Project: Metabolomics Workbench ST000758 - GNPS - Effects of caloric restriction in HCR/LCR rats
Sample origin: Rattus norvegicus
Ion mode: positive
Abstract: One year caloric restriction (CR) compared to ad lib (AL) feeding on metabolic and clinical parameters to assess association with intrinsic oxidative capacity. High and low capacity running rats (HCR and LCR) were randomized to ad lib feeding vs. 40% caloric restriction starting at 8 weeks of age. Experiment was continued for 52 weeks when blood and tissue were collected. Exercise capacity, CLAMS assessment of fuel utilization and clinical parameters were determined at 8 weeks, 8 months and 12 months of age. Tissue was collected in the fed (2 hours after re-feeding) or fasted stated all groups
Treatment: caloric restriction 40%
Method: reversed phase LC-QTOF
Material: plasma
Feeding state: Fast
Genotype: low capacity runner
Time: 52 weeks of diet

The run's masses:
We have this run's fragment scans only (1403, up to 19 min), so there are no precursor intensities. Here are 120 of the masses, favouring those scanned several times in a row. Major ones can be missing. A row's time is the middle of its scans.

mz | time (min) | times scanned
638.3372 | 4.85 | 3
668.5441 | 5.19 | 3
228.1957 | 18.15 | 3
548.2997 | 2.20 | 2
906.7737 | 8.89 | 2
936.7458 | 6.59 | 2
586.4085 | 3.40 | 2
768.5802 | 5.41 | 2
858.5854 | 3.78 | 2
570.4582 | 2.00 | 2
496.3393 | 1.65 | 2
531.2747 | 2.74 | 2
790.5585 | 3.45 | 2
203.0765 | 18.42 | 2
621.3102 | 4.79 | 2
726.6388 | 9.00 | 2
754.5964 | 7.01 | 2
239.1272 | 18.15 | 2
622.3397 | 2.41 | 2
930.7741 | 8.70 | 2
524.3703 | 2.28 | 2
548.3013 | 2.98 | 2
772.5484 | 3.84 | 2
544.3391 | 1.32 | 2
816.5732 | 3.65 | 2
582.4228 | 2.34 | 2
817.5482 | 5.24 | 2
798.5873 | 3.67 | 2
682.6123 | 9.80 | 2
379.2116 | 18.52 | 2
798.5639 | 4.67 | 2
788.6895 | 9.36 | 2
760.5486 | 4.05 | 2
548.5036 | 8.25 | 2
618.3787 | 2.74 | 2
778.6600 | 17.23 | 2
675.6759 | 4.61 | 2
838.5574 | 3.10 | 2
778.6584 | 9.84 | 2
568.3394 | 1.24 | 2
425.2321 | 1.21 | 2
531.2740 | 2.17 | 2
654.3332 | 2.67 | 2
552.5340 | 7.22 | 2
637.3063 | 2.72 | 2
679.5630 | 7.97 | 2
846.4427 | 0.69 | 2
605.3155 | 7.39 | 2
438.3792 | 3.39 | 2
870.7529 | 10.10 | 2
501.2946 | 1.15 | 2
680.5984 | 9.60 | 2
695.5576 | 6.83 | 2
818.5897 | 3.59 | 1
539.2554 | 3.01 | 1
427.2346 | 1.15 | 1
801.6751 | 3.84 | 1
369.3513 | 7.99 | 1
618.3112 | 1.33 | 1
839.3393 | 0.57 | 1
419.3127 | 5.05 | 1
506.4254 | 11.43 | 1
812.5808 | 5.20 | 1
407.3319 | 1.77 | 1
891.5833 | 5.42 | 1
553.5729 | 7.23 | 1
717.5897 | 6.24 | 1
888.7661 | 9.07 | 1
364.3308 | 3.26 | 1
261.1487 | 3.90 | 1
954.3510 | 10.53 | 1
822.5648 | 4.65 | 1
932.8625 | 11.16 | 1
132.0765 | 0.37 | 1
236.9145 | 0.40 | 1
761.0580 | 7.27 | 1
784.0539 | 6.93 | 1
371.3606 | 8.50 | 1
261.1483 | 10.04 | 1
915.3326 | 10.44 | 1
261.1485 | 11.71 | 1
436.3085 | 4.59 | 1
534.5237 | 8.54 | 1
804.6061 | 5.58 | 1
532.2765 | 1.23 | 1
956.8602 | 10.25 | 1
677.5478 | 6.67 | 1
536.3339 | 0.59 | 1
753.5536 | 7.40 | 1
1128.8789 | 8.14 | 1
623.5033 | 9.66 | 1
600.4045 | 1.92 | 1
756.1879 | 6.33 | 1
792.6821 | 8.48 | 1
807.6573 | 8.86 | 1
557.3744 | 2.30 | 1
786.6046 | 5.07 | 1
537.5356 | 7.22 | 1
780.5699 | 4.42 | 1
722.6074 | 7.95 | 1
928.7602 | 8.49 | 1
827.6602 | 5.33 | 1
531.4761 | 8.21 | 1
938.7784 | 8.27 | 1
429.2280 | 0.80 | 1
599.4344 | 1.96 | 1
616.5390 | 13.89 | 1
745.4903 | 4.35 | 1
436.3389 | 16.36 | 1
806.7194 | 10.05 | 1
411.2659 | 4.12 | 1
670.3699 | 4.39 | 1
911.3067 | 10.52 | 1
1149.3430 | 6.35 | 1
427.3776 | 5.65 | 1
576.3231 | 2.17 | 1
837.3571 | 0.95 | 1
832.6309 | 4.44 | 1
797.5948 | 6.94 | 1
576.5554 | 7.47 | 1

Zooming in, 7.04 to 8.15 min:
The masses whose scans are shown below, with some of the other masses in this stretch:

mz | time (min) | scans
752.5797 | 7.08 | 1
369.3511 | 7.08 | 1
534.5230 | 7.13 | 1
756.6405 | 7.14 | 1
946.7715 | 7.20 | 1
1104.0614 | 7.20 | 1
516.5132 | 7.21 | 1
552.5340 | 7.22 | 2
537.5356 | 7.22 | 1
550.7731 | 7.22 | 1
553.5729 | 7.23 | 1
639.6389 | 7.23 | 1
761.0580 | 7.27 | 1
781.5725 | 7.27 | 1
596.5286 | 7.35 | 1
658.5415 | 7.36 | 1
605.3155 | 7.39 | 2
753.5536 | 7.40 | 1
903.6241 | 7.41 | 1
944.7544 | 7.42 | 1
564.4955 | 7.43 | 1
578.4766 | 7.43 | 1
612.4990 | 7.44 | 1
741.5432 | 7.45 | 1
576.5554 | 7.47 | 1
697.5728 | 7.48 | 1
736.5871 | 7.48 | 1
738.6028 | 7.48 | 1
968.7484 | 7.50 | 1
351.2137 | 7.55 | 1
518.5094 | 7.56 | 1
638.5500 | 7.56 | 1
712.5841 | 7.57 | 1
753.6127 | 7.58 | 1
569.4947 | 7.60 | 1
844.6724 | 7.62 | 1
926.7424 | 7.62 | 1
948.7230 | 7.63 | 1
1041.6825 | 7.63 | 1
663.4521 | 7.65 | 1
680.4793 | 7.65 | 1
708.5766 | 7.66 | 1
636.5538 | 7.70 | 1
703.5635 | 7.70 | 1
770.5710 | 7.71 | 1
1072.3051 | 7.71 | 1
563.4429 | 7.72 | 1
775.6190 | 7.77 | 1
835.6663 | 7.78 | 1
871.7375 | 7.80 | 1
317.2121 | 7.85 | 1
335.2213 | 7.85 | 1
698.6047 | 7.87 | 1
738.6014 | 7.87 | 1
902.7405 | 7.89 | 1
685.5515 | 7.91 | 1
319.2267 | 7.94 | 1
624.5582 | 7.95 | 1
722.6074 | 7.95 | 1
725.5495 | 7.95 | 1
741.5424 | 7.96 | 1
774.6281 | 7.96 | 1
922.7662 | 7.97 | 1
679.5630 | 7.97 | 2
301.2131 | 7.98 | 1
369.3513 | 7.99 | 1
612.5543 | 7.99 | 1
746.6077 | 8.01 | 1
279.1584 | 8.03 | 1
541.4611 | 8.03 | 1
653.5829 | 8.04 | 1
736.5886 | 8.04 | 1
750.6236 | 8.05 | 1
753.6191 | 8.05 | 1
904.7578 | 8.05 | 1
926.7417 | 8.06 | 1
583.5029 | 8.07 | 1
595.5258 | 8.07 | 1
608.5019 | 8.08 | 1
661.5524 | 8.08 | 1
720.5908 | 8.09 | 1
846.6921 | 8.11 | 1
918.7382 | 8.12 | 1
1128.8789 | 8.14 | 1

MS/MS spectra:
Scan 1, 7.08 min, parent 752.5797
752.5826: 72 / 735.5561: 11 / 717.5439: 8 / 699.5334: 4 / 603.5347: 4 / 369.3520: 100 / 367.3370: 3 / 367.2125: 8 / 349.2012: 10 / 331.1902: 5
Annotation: Likely formula C47H74O6 ([M+NH4]+, ion C47H78NO6+). Likely class: Steroids and steroid derivatives.
Assigned peaks: 331.1902 C20H27O4+ | 349.2012 C20H29O5+ | 367.2125 C20H31O6+ | 369.3520 C27H45+ | 717.5439 C47H73O5+ (H2O + NH3 lost) | 735.5561 C47H75O6+ (NH3 lost) | 752.5826 precursor

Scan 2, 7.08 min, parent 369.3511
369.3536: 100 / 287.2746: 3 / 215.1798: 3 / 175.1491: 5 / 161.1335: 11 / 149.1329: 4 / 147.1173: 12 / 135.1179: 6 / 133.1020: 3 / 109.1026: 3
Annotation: The ion is C27H45+. May be an in-source fragment.
Assigned peaks: 133.1020 C10H13+ | 135.1179 C10H15+ | 147.1173 C11H15+ | 149.1329 C11H17+ | 161.1335 C12H17+ | 175.1491 C13H19+ (C14H26 lost) | 215.1798 C16H23+ (C11H22 lost) | 287.2746 C21H35+ (C6H10 lost) | 369.3536 precursor

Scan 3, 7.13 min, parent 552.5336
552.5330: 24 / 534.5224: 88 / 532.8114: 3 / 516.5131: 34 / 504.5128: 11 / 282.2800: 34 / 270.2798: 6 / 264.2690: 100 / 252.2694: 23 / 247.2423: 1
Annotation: ceramide; Cer 18:1;O2/17:0; C35H69NO3; [M+H]+.
Assigned peaks: 252.2694 C17H34N+ | 264.2690 C18H34N+ | 270.2798 C17H36NO+ | 282.2800 C18H36NO+ | 504.5128 C34H66NO+ (CH4O2 lost) | 516.5131 C35H66NO+ (2 H2O lost) | 534.5224 C35H68NO2+ (H2O lost) | 552.5330 precursor

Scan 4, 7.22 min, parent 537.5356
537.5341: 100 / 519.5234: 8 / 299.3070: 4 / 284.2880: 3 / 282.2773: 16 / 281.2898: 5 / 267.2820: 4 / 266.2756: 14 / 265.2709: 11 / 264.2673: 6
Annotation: Tentative composition C34H69N2O2+. This spectrum alone may not be enough to confirm it.

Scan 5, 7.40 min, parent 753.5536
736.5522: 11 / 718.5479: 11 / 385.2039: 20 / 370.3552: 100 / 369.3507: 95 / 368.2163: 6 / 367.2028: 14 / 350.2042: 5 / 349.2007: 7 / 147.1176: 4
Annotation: Ranked ion formulas (unconfirmed): C42H78N2O7P+, score 0.18.

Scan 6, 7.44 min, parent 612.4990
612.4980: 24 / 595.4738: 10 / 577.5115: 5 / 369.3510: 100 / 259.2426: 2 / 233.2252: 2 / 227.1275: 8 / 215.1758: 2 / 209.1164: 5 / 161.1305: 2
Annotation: Tentative composition C39H66NO4+. Likely class: Steroids and steroid derivatives.
Assigned peaks: 209.1164 C12H17O3+ | 227.1275 C12H19O4+ | 369.3510 C27H45+ | 595.4738 C39H63O4+ (NH3 lost) | 612.4980 precursor

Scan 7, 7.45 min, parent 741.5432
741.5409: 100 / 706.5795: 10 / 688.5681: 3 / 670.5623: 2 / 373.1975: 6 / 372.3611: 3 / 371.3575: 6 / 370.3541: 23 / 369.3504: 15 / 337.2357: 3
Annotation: The ion is C47H74NaO5+. Another ion of the same compound would help confirm this.

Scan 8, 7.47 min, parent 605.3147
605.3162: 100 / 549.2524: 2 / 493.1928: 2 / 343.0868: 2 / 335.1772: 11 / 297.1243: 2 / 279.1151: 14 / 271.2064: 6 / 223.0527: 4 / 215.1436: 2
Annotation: Level 3: C33H50O6P2 | [M+H]+ | Bis (2,4-di-tert-butylphenyl) pentaerythritol diphosphite or isomer | CC(C)(C)c1ccc(OP2OCC3(CO2)COP(Oc2ccc(C(C)(C)C)cc2C(C)(C)C)OC3)c(C(C)(C)C)c1.
Assigned peaks: 215.1436 C15H19O+ | 223.0527 C11H12O3P+ | 271.2064 C19H27O+ | 279.1151 C15H20O3P+ | 605.3162 precursor

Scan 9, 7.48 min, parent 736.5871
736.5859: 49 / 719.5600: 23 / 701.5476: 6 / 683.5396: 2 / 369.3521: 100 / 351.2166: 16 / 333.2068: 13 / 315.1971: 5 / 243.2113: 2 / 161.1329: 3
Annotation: The ion is C47H78NO5+. Likely class: Steroids and steroid derivatives.
Assigned peaks: 315.1971 C20H27O3+ | 333.2068 C20H29O4+ | 351.2166 C20H31O5+ | 369.3521 C27H45+ | 701.5476 C47H73O4+ (H2O + NH3 lost) | 719.5600 C47H75O5+ (NH3 lost) | 736.5859 precursor

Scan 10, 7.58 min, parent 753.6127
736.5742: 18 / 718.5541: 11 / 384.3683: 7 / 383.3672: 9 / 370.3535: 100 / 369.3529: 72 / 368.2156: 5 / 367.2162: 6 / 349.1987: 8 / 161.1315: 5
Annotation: Tentative composition C47H81N2O5+. Another ion of the same compound would help confirm this.

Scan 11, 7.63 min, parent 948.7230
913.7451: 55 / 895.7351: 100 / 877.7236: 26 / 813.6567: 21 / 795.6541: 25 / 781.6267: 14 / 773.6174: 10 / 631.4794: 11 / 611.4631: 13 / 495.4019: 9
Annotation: Tentative composition C52H100NO13+. The selected precursor is its M+2 isotope peak.

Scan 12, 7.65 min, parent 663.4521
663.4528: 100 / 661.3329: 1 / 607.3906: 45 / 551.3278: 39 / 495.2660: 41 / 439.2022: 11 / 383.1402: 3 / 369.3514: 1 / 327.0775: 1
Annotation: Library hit: Tris(2,4-di-tert-butylphenyl)phosphate; C42H63O4P; [M+H]+; CC(C)(C)c1ccc(OP(=O)(Oc2ccc(C(C)(C)C)cc2C(C)(C)C)Oc2ccc(C(C)(C)C)cc2C(C)(C)C)c(C(C)(C)C)c1.
Assigned peaks: 383.1402 C22H24O4P+ | 439.2022 C26H32O4P+ | 495.2660 C30H40O4P+ (C12H24 lost) | 551.3278 C34H48O4P+ (C8H16 lost) | 607.3906 C38H56O4P+ (C4H8 lost) | 663.4528 precursor

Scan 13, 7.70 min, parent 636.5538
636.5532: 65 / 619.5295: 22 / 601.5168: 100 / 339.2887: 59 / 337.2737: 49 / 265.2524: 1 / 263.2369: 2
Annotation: [M+NH4]+ of DG 18:1_18:2, C39H70O5 (rule-based lipid annotation).
Assigned peaks: 337.2737 C21H37O3+ | 339.2887 C21H39O3+ | 601.5168 C39H69O4+ (H2O + NH3 lost) | 619.5295 C39H71O5+ (NH3 lost) | 636.5532 precursor

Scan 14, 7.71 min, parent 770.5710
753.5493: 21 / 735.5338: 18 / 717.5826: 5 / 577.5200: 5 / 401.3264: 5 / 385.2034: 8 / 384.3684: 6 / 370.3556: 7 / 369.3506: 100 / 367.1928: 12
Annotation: Neutral losses: NH3 to 753.5493, H2O + NH3 to 735.5338.

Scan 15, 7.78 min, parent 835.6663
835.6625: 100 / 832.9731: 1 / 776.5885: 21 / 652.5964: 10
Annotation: Tentative composition C47H93N2NaO6P+. A better scan would help confirm this.

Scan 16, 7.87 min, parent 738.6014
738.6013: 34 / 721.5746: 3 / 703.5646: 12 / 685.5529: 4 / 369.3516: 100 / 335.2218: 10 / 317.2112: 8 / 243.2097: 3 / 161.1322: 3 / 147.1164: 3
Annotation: [M+NH4]+ of C47H76O5; a weak lead is CCCCCC(O)C=CC1C(O)CC(=O)C1CC=CCCCC(=O)OC1CCC2(C)C(=CCC3C2CCC2(C)C(C(C)CCCC(C)C)CCC32)C1 or something close to it. Likely class: Steroids and steroid derivatives.
Possible structures for C47H76O5 [M+NH4]+ (probability): 30% CCCCCC(O)C=CC1C(O)CC(=O)C1CC=CCCCC(=O)OC1CCC2(C)C(=CCC3C2CCC2(C)C(C(C)CCCC(C)C)CCC32)C1 | 70% not listed
Assigned peaks: 317.2112 C20H29O3+ | 335.2218 C20H31O4+ | 369.3516 C27H45+ | 685.5529 C47H73O3+ (2 H2O + NH3 lost) | 703.5646 C47H75O4+ (H2O + NH3 lost) | 738.6013 precursor

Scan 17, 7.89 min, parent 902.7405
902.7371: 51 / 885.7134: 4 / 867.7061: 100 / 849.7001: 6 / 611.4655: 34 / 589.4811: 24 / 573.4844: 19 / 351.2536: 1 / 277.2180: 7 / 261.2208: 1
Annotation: Neutral losses: H2O + NH3 to 867.7061. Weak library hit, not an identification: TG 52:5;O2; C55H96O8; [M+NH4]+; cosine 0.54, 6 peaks.

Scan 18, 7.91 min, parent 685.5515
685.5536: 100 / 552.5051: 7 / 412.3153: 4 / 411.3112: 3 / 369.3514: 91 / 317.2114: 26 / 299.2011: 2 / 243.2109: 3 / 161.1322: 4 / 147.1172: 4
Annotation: Tentative composition C47H73O3+.
Possible structures (probability): 12% CCCCCC(O)C=CC1C(=O)C=CC1CC=CCCCC(=O)OC1CCC2(C)C(=CCC3C2CCC2(C)C(C(C)CCCC(C)C)CCC32)C1 as [M+H-H2O]+ | 5% CCCCCC=CC=C1C(=O)C=CC1CC=CCCCC(=O)OC1CCC2(C)C(=CCC3C2CCC2(C)C(C(C)CCCC(C)C)CCC32)C1 as [M+H]+ (in silico) | 5% CCCCCC(O)C=CC1C(O)CC(=O)C1CC=CCCCC(=O)OC1CCC2(C)C(=CCC3C2CCC2(C)C(C(C)CCCC(C)C)CCC32)C1 as [M+H-2H2O]+ | 78% not listed
Assigned peaks: 317.2114 C20H29O3+ | 369.3514 C27H45+ | 685.5536 precursor

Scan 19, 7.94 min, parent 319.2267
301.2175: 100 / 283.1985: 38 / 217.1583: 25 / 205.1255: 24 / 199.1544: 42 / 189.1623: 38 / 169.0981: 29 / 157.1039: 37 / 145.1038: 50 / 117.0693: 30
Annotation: Neutral losses: H2O to 301.2175. By mass alone: 117.0693 C9H9+.

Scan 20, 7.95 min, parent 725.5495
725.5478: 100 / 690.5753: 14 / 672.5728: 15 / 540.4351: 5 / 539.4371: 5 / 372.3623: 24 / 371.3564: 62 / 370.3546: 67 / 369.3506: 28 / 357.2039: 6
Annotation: Tentative composition C47H74NaO4+. Another ion of the same compound would help confirm this.

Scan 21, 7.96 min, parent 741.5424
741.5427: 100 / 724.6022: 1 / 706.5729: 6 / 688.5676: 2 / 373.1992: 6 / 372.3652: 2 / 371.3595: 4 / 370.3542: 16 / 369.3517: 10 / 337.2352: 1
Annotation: Tentative composition C47H74NaO5+. Another ion of the same compound would help confirm this.

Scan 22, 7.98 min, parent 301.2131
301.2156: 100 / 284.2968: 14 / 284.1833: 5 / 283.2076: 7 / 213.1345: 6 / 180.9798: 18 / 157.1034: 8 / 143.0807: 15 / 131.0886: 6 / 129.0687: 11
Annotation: Tentative composition C18H30NaO2+.

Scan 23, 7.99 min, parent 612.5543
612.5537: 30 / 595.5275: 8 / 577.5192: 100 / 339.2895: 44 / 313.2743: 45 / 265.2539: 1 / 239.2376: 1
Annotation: [M+NH4]+ of DG 16:0_18:1, C37H70O5 (rule-based lipid annotation). Chain lengths come from the fragments; sn-positions and double-bond positions are open.
Assigned peaks: 313.2743 C19H37O3+ | 339.2895 C21H39O3+ | 577.5192 C37H69O4+ (H2O + NH3 lost) | 595.5275 C37H71O5+ (NH3 lost) | 612.5537 precursor

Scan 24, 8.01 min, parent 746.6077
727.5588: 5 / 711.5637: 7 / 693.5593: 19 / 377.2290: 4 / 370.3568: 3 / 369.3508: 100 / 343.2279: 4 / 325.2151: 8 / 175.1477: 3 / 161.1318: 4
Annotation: Likely the lipid CE 22:6;O2 (C49H76O4, [M+NH4]+).
Assigned peaks: 161.1318 C12H17+ | 325.2151 C22H29O2+ | 343.2279 C22H31O3+ | 369.3508 C27H45+ | 693.5593 C49H73O2+ (2 H2O + NH3 lost)

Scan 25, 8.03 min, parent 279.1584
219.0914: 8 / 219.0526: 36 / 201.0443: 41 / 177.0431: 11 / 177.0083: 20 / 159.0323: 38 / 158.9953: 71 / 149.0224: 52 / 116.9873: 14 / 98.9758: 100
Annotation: Probably not a sample metabolite as such: calcium adduct ion, CaC10H27N2O4+.

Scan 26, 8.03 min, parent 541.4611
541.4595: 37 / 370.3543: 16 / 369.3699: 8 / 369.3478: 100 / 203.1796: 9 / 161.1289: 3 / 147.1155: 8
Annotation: Tentative composition C36H61O3+. A better scan would help confirm this. Much of the strong signal is not assigned to this ion.

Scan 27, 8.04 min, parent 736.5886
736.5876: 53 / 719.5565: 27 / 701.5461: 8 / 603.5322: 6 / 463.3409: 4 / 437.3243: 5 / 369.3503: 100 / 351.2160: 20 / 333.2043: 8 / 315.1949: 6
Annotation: Tentative composition C47H78NO5+. Another ion of the same compound would help confirm this.
Assigned peaks: 315.1949 C20H27O3+ | 351.2160 C20H31O5+ | 369.3503 C27H45+ | 736.5876 precursor

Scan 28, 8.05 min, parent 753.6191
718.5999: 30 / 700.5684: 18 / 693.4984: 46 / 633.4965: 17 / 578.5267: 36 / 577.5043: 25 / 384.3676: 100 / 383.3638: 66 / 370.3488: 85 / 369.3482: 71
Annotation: Unassigned.

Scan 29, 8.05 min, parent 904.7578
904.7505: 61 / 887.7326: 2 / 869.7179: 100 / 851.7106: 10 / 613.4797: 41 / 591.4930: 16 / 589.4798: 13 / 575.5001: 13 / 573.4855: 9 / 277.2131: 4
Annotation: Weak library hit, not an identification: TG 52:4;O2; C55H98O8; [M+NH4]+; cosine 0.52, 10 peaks.

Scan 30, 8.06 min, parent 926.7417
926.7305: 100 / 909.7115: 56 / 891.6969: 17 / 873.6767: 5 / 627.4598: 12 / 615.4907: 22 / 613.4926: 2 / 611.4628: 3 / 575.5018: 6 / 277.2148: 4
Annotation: Tentative composition C55H101NNaO8+. Another ion of the same compound would help confirm this.

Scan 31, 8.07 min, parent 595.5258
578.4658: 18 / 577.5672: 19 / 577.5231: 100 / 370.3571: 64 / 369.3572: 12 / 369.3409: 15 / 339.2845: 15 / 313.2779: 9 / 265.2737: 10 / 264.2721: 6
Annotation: Elutes with scan 23, and the two masses fit one molecule, C37H70O5, as [M+NH4]+ there and [M+H]+ here. That would make the ion C37H71O5+.

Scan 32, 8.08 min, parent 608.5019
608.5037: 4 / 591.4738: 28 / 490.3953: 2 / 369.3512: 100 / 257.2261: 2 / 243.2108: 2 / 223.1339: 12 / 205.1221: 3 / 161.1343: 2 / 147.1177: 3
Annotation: [M+NH4]+ of C40H62O3; a weak lead is Cc1ccc(OCCCCCC(=O)OC2CCC3(C)C(=CCC4C3CCC3(C)C(C(C)CCCC(C)C)CCC43)C2)cc1 or something close to it.
Assigned peaks: 223.1339 C13H19O3+ | 369.3512 C27H45+ | 608.5037 precursor

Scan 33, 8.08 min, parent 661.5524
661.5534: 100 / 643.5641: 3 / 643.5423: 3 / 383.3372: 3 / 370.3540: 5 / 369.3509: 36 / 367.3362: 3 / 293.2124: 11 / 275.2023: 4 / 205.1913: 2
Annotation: Ranked ion formulas (unconfirmed): C40H73N2O5+, score 0.73. The first would be C40H72N2O5 as [M+H]+. Under C40H73N2O5+: assigned product ions: 643.5423 C40H71N2O4+, 369.3509 C27H45+, 367.3362 C27H43+, 293.2124 C18H29O3+, 275.2023 C18H27O2+, 205.1913 C10H25N2O2+.

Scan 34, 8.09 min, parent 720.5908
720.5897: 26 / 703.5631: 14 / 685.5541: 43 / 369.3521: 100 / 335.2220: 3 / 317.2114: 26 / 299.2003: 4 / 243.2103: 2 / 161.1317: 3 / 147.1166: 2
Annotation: [M+NH4]+ of C47H74O4; best candidate, uncertain: CCCCCC(O)C=CC1C(=O)C=CC1CC=CCCCC(=O)OC1CCC2(C)C(=CCC3C2CCC2(C)C(C(C)CCCC(C)C)CCC32)C1. Likely class: Steroids and steroid derivatives.
Possible structures for C47H74O4 [M+NH4]+ (probability): 60% CCCCCC(O)C=CC1C(=O)C=CC1CC=CCCCC(=O)OC1CCC2(C)C(=CCC3C2CCC2(C)C(C(C)CCCC(C)C)CCC32)C1 | 40% not listed
Assigned peaks: 317.2114 C20H29O3+ | 369.3521 C27H45+ | 685.5541 C47H73O3+ (H2O + NH3 lost) | 720.5897 precursor

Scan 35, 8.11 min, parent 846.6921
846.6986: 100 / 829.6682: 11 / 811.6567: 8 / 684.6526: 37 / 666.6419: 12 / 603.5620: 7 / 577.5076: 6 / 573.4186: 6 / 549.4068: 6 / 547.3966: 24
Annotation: Neutral losses: NH3 to 829.6682, H2O + NH3 to 811.6567.

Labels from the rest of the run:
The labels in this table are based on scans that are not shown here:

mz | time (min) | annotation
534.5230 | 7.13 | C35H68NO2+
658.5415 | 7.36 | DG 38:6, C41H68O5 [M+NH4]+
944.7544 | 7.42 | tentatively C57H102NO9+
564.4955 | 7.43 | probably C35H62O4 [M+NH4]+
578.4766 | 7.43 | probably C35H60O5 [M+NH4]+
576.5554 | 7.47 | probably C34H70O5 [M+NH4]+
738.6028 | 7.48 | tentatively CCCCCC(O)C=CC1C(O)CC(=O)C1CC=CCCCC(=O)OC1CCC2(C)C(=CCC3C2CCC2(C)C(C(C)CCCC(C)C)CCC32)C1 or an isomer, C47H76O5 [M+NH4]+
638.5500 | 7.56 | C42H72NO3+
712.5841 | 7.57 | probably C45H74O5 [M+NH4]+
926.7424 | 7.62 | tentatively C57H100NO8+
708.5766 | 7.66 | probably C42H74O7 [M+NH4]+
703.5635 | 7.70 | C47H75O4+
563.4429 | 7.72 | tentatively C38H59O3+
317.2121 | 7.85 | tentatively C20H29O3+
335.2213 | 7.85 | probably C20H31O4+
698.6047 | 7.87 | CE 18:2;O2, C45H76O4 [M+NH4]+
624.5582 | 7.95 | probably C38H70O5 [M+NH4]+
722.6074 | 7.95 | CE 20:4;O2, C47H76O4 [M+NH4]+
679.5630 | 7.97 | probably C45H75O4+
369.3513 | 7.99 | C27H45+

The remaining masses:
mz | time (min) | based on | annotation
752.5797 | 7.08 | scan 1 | probably C47H74O6 [M+NH4]+
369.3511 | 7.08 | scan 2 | C27H45+
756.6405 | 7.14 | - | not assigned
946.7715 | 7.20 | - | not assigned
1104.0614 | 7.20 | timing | probably [2M+H]+ of the molecule that gives 552.5340 (Cer 18:1;O2/17:0)
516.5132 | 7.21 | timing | probably [M+H-2H2O]+ of the molecule that gives 552.5340 (Cer 18:1;O2/17:0)
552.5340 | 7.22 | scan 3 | Cer 18:1;O2/17:0, C35H69NO3 [M+H]+
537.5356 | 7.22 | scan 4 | tentatively C34H69N2O2+
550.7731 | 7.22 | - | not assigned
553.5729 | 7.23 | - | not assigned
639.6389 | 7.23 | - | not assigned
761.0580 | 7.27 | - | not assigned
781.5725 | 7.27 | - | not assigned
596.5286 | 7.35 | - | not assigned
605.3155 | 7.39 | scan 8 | tentatively Bis (2,4-di-tert-butylphenyl) pentaerythritol diphosphite or an isomer, C33H50O6P2 [M+H]+, usually a lab contaminant
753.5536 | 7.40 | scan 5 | not assigned
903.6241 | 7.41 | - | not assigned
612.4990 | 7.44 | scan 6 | tentatively C39H66NO4+
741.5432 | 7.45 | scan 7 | probably C47H74NaO5+
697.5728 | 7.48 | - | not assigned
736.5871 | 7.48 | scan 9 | C47H78NO5+
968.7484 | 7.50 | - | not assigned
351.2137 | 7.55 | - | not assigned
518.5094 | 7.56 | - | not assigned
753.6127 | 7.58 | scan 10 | tentatively C47H81N2O5+
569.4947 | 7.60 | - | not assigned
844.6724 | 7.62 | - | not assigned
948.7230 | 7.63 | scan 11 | perhaps an isotope peak of C52H100NO13+
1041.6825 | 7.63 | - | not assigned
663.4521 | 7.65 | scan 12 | putatively Tris(2,4-di-tert-butylphenyl)phosphate, C42H63O4P [M+H]+, usually a lab contaminant
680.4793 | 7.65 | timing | probably [M+NH4]+ of the molecule that gives 663.4521 (putatively Tris(2,4-di-tert-butylphenyl)phosphate), usually a lab contaminant
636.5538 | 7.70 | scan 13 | DG 18:1_18:2, C39H70O5 [M+NH4]+
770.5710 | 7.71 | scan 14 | not assigned
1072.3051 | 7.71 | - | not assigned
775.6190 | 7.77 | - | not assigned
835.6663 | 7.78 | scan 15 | tentatively C47H93N2NaO6P+
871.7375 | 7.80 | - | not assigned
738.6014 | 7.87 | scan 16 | tentatively CCCCCC(O)C=CC1C(O)CC(=O)C1CC=CCCCC(=O)OC1CCC2(C)C(=CCC3C2CCC2(C)C(C(C)CCCC(C)C)CCC32)C1 or an isomer, C47H76O5 [M+NH4]+
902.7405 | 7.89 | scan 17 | not assigned
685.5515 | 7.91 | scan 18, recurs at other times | tentatively C47H73O3+ (perhaps background, or a peak's tail)
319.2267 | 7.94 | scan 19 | not assigned
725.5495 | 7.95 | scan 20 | tentatively C47H74NaO4+
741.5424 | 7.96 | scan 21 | tentatively C47H74NaO5+
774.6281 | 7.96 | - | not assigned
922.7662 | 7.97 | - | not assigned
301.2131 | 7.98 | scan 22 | tentatively C18H30NaO2+
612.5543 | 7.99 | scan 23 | DG 16:0_18:1, C37H70O5 [M+NH4]+
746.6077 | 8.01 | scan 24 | likely CE 22:6;O2, C49H76O4 [M+NH4]+
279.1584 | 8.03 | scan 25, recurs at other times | probably a calcium adduct ion (perhaps background, or a peak's tail)
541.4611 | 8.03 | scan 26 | tentatively C36H61O3+ (the spectrum may be mixed)
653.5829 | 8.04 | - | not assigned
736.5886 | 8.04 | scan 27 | tentatively C47H78NO5+
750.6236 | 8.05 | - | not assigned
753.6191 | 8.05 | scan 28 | not assigned
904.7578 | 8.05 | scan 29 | not assigned
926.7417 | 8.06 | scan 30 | tentatively C55H101NNaO8+
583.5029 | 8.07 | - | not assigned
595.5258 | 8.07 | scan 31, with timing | probably [M+H]+ of the molecule that gives 612.5543 (DG 16:0_18:1)
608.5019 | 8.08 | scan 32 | tentatively Cc1ccc(OCCCCCC(=O)OC2CCC3(C)C(=CCC4C3CCC3(C)C(C(C)CCCC(C)C)CCC43)C2)cc1 or an isomer, C40H62O3 [M+NH4]+
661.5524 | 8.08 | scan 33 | not assigned
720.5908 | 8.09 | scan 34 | tentatively CCCCCC(O)C=CC1C(=O)C=CC1CC=CCCCC(=O)OC1CCC2(C)C(=CCC3C2CCC2(C)C(C(C)CCCC(C)C)CCC32)C1, C47H74O4 [M+NH4]+
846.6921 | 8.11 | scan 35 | not assigned
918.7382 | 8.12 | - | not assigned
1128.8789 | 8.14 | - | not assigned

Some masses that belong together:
- At 7.22 min, 3 masses probably come from one molecule, Cer 18:1;O2/17:0 (C35H69NO3): 552.5340 [M+H]+, 516.5132 [M+H-2H2O]+ and 1104.0614 [2M+H]+.
- At 7.65 min, 2 masses probably come from one molecule, putatively Tris(2,4-di-tert-butylphenyl)phosphate (C42H63O4P), usually a lab contaminant: 663.4521 [M+H]+ and 680.4793 [M+NH4]+.
- At 7.99 min, 2 masses probably come from one molecule, DG 16:0_18:1 (C37H70O5): 612.5543 [M+NH4]+ and 595.5258 [M+H]+.